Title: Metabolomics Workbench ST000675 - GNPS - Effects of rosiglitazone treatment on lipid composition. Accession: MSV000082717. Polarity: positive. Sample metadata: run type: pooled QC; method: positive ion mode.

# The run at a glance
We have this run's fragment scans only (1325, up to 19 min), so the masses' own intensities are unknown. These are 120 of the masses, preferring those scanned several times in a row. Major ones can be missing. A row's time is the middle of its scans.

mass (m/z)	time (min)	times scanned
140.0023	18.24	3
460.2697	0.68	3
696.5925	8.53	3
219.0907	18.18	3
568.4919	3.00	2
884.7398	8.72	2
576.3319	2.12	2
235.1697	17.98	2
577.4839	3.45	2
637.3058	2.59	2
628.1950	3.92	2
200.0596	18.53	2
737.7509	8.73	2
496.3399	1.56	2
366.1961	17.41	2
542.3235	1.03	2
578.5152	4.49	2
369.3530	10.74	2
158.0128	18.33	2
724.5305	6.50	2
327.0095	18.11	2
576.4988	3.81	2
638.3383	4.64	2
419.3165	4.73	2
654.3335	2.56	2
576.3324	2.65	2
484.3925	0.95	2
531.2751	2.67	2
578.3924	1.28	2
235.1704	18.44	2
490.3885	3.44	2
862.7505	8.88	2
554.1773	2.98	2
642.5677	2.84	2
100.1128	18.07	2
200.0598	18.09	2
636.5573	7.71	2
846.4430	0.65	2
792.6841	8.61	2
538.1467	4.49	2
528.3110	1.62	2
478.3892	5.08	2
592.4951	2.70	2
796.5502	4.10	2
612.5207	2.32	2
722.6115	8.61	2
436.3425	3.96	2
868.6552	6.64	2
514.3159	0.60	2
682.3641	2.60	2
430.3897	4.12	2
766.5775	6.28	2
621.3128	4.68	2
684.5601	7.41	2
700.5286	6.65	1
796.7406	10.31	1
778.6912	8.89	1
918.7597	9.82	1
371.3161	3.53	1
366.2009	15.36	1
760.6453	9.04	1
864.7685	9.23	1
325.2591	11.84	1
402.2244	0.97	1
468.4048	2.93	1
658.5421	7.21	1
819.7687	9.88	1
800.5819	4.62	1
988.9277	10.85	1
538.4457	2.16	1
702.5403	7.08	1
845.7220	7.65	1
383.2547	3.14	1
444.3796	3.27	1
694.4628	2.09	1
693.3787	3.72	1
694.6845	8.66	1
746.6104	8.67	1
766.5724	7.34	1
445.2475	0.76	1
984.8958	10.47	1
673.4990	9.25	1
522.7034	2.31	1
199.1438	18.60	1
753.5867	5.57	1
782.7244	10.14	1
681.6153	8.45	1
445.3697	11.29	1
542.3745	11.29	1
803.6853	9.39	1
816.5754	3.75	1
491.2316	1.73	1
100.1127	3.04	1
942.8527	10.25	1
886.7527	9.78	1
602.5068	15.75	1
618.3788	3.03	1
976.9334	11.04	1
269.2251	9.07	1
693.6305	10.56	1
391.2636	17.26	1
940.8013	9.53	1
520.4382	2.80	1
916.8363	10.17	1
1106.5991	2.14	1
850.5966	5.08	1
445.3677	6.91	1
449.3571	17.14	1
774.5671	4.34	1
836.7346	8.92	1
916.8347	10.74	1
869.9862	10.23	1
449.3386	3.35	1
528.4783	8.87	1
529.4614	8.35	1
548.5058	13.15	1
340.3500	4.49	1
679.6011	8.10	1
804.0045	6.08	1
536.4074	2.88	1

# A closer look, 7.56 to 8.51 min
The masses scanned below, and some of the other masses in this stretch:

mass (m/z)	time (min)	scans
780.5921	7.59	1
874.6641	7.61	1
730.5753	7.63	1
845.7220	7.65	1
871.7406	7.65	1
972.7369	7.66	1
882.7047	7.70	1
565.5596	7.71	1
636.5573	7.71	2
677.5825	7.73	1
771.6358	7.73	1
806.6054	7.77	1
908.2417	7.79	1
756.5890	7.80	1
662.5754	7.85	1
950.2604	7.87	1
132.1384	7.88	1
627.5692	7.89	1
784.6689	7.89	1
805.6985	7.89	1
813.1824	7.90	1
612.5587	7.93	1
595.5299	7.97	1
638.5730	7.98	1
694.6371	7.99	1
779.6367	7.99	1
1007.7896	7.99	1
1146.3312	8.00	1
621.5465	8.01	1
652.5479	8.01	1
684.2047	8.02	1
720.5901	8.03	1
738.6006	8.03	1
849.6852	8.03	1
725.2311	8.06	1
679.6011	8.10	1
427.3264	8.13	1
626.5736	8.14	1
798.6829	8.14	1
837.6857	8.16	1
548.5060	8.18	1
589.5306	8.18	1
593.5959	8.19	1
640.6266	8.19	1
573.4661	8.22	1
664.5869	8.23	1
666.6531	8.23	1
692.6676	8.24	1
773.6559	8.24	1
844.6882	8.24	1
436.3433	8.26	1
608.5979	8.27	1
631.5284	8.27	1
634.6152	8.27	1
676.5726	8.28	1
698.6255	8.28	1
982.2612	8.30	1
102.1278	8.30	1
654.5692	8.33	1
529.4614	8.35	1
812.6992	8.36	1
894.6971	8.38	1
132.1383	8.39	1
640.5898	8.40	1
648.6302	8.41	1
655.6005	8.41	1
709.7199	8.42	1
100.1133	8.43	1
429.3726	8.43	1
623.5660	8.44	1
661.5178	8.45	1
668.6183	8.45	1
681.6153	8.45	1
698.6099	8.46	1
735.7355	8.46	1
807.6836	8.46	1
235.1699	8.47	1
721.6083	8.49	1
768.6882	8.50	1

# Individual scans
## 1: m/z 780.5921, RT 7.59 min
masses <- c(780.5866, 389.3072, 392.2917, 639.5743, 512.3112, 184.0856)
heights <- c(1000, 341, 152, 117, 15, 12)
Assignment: Assigned ions: 639.5743 C43H75O3+, 392.2917 C20H43NO4P+, 389.3072 C25H41O3+. A weak lead: PE O-40:5, C45H82NO7P, [M+H]+. Estimated probability 0.52.

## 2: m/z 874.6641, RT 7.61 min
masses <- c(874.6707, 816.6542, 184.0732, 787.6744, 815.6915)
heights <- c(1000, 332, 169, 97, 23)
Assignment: Peaks explained: 787.6744 C50H92O4P+, 184.0732 C5H15NO4P+. Tentative composition C52H93NO7P+.

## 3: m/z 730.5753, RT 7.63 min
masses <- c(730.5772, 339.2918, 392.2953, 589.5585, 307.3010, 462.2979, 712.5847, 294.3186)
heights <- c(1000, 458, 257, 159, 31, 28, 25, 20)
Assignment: A weak lead: PE O-36:2, C41H80NO7P, [M+H]+. Estimated probability 0.55.

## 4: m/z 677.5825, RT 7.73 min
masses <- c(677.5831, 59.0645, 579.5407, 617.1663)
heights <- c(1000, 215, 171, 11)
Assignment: Tentative composition C41H77N2O5+. Another ion of the same compound would help confirm this.

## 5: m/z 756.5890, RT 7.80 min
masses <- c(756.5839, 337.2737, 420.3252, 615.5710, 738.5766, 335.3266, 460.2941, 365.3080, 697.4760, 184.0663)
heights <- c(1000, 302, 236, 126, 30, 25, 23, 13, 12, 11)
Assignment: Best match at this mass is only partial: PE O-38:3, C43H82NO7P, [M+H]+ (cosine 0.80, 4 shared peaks). Neutral losses: C2H8NO4P to 615.5710.

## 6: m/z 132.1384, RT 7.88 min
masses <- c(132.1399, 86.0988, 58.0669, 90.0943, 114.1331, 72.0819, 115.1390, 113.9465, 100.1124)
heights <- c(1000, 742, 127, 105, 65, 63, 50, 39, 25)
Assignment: Tentative composition C7H18NO+. This scan alone may not settle the call.

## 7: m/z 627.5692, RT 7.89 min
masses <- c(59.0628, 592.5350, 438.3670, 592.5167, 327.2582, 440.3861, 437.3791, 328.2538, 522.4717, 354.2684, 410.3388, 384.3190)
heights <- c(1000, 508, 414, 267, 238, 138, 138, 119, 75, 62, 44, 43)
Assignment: Composition C37H75N2O5+; not identified further. Another ion of the same compound would help confirm this.

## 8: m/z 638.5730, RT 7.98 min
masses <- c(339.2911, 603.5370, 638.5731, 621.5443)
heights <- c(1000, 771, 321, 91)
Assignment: Fragment formulas: 603.5370 C39H71O4+, 339.2911 C21H39O3+. DG 18:1_18:1, C39H72O5, [M+NH4]+; diacylglycerol by its class-specific fragments. Double-bond positions are not determined.

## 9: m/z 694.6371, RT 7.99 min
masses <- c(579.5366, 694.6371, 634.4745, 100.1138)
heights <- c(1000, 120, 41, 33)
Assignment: Tentative composition C43H84NO5+. Estimated probability 0.70.

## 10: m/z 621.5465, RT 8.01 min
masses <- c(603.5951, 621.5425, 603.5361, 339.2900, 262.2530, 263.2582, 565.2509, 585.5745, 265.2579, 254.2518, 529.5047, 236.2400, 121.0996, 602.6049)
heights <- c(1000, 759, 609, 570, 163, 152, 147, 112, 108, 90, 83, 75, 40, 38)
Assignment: Appears at about the same time as scan 8, and together they fit one molecule, C39H72O5, as [M+NH4]+ there and [M+H]+ here. That would make the ion C39H73O5+.

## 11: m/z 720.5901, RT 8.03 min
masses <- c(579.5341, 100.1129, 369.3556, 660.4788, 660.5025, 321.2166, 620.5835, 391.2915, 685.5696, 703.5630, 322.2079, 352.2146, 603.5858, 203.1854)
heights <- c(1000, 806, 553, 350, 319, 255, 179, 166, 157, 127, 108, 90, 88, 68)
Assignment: Neutral losses: NH3 to 703.5630. Small ions: 100.1129 C6H14N+.

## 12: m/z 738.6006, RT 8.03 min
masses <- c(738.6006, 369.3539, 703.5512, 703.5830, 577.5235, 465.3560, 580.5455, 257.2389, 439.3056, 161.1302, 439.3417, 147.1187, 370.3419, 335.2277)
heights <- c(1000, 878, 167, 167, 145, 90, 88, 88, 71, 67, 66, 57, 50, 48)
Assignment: Tentative composition C47H80NO5+. This scan alone may not settle the call. Estimated probability 0.84.

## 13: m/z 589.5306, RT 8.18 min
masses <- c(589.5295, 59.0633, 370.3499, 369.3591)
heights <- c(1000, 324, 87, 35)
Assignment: Composition C37H69N2O3+; not identified further. Another ion of the same compound would help confirm this.

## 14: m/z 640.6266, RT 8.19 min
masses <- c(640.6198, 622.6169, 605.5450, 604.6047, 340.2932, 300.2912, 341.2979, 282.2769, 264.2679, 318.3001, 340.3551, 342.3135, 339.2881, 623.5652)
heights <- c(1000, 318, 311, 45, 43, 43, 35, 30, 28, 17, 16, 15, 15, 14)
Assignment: Neutral losses: H2O to 622.6169, 2 H2O to 604.6047.

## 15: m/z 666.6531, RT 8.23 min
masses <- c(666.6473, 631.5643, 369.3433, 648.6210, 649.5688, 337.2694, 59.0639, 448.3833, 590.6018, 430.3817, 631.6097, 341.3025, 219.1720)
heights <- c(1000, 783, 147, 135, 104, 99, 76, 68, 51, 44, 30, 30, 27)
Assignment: Reads as inorganic or metal-containing ion. This scan alone may not settle the call. Estimated probability 0.63.

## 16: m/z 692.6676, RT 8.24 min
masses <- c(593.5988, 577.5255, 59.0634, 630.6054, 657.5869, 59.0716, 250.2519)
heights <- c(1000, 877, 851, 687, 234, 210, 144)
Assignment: Reads as inorganic or metal-containing ion. Estimated probability 0.80.

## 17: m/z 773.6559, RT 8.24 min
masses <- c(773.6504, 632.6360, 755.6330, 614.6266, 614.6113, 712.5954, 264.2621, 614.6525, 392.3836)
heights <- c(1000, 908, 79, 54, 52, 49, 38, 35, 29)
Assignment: A weak lead: PE-Cer 42:1;O2, C44H89N2O6P, [M+H]+. Estimated probability 0.68.

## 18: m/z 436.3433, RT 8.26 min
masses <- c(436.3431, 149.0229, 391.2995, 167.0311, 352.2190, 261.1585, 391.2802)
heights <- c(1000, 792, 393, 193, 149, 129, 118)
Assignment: Composition C26H46NO4+; not identified further. This scan alone may not settle the call.

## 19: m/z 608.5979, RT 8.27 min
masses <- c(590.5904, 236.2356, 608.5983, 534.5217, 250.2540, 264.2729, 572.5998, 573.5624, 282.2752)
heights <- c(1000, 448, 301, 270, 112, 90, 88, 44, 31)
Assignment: A weak lead: Cer 39:1;O2, C39H77NO3, [M+H]+. This scan alone may not settle the call. Estimated probability 0.56.

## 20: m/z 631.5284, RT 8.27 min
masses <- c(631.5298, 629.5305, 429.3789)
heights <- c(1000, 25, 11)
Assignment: Composition C38H72NaO5+; not identified further. Another ion of the same compound would help confirm this.

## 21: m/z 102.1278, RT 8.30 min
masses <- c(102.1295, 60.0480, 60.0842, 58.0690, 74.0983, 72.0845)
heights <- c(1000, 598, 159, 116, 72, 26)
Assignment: Tentative composition C6H16N+.

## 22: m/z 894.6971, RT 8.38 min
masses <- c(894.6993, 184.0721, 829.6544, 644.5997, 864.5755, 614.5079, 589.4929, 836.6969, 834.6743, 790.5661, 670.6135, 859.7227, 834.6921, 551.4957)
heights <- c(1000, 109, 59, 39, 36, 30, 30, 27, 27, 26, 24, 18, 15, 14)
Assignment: Tentative composition C52H97NO8P+.

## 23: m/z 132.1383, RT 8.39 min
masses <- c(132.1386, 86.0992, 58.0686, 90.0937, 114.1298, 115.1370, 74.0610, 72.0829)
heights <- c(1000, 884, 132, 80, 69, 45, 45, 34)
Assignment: Composition C7H18NO+; not identified further. This scan alone may not settle the call. Some main peaks are unassigned, so the spectrum may be mixed.

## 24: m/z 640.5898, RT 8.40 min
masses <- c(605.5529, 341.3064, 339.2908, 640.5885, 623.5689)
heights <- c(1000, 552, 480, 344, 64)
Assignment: Fragments are those of a diacylglycerol. Mass fits DG 18:0_18:1, C39H74O5, as [M+NH4]+.

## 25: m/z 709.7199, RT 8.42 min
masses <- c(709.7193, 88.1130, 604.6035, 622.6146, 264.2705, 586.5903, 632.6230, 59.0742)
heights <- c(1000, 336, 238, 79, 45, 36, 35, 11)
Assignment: Ranked ion formulas (unconfirmed): C45H93N2O3+ 0.12. Small ions: 88.1130 C5H14N+.

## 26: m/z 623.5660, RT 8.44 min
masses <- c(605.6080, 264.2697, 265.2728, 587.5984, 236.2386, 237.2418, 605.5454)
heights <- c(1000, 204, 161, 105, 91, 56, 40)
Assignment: Appears at about the same time as scan 24, and together they fit one molecule, C39H74O5, as [M+NH4]+ there and [M+H]+ here. The ion is then C39H75O5+.

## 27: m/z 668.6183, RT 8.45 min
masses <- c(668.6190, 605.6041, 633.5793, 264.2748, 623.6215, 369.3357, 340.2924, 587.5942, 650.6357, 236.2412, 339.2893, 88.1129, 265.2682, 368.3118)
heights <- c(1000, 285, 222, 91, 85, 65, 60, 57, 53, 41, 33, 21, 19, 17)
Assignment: Tentative composition C41H82NO5+. This scan alone may not settle the call.

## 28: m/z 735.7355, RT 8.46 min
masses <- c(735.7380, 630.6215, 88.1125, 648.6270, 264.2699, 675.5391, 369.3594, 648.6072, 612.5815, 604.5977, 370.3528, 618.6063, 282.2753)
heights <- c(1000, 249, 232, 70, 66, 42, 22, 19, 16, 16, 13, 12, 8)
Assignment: Ranked ion formulas (unconfirmed): C47H95N2O3+ 0.19. Small ions: 88.1125 C5H14N+.

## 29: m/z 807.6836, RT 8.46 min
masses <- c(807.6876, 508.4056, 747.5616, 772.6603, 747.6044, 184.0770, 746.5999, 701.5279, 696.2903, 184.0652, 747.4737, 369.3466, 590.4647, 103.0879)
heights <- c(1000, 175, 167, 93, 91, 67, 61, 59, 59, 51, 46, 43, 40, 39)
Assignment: Small ions: 103.0879 C4H11N2O+.

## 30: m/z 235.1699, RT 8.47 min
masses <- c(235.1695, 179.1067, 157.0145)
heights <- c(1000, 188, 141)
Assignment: Tentative composition C15H23O2+. This scan alone may not settle the call. Estimated probability 0.80.

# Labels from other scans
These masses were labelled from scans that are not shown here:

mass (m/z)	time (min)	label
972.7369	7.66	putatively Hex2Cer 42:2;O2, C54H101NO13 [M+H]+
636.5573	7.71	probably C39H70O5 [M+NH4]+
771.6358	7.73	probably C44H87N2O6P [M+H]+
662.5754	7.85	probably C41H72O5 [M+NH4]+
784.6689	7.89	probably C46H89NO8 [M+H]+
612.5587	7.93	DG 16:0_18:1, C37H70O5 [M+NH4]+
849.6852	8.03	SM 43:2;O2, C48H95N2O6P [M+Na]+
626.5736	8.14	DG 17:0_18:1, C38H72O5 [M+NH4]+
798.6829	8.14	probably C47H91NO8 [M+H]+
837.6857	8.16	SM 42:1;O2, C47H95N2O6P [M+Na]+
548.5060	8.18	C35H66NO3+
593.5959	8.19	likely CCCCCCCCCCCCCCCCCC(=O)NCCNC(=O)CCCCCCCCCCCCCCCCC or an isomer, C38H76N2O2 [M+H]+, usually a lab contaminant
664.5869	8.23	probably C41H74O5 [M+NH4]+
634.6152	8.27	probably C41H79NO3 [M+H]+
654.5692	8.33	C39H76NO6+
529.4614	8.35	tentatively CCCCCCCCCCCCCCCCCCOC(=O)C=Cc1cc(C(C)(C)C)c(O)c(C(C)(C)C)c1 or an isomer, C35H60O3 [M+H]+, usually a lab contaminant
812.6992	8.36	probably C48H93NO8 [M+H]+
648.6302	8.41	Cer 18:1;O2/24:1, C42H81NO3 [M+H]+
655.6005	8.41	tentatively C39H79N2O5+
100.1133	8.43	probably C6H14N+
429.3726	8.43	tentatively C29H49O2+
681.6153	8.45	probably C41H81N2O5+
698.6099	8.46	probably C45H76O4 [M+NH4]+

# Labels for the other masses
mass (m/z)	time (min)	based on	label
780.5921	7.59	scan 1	tentatively PE O-40:5, C45H82NO7P [M+H]+
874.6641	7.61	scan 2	tentatively C52H93NO7P+
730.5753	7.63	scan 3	tentatively PE O-36:2, C41H80NO7P [M+H]+
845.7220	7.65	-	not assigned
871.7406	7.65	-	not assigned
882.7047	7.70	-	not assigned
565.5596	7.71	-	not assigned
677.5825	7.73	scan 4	tentatively C41H77N2O5+
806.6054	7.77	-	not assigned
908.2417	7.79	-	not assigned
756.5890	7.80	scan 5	not assigned
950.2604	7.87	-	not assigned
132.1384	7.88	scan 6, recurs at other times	tentatively C7H18NO+ (perhaps background, or a peak's tail)
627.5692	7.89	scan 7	probably C37H75N2O5+
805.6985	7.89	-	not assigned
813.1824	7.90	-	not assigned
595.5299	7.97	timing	probably [M+H]+ of the molecule that gives 612.5587 (DG 16:0_18:1)
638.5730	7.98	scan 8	DG 18:1_18:1, C39H72O5 [M+NH4]+
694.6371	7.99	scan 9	tentatively C43H84NO5+
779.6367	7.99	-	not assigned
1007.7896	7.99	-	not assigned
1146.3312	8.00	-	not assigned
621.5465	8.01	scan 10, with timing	probably [M+H]+ of the molecule that gives 638.5730 (DG 18:1_18:1)
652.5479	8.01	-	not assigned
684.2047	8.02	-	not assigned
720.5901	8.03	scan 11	not assigned
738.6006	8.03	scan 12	tentatively C47H80NO5+
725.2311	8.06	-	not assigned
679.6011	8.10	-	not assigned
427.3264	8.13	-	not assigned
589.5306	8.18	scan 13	probably C37H69N2O3+
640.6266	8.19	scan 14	not assigned
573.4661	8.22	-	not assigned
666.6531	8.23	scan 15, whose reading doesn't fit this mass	not assigned
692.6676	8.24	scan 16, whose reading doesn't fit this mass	not assigned
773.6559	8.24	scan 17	tentatively PE-Cer 42:1;O2, C44H89N2O6P [M+H]+
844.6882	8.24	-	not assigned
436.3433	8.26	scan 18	probably C26H46NO4+
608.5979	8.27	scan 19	tentatively Cer 39:1;O2, C39H77NO3 [M+H]+
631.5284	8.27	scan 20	probably C38H72NaO5+
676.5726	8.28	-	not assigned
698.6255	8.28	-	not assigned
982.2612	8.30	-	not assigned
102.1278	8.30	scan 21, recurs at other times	tentatively C6H16N+ (perhaps background, or a peak's tail)
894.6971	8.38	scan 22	tentatively C52H97NO8P+
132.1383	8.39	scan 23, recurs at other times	probably C7H18NO+ (the spectrum may be mixed) (perhaps background, or a peak's tail)
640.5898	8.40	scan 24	DG 18:0_18:1, C39H74O5 [M+NH4]+
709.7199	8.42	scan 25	not assigned
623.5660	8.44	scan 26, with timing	probably [M+H]+ of the molecule that gives 640.5898 (DG 18:0_18:1)
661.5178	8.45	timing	probably [M+K]+ of the molecule that gives 640.5898 (DG 18:0_18:1)
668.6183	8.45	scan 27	tentatively C41H82NO5+
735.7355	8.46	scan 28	not assigned
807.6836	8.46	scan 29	not assigned
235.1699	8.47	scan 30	tentatively C15H23O2+
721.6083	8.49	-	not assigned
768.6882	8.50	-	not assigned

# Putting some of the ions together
- At 7.93 min, 2 masses probably come from one molecule, DG 16:0_18:1 (C37H70O5): 612.5587 [M+NH4]+ and 595.5299 [M+H]+.
- At 7.98 min, 2 masses probably come from one molecule, DG 18:1_18:1 (C39H72O5): 638.5730 [M+NH4]+ and 621.5465 [M+H]+.
- At 8.40 min, 3 masses probably come from one molecule, DG 18:0_18:1 (C39H74O5): 640.5898 [M+NH4]+, 623.5660 [M+H]+ and 661.5178 [M+K]+.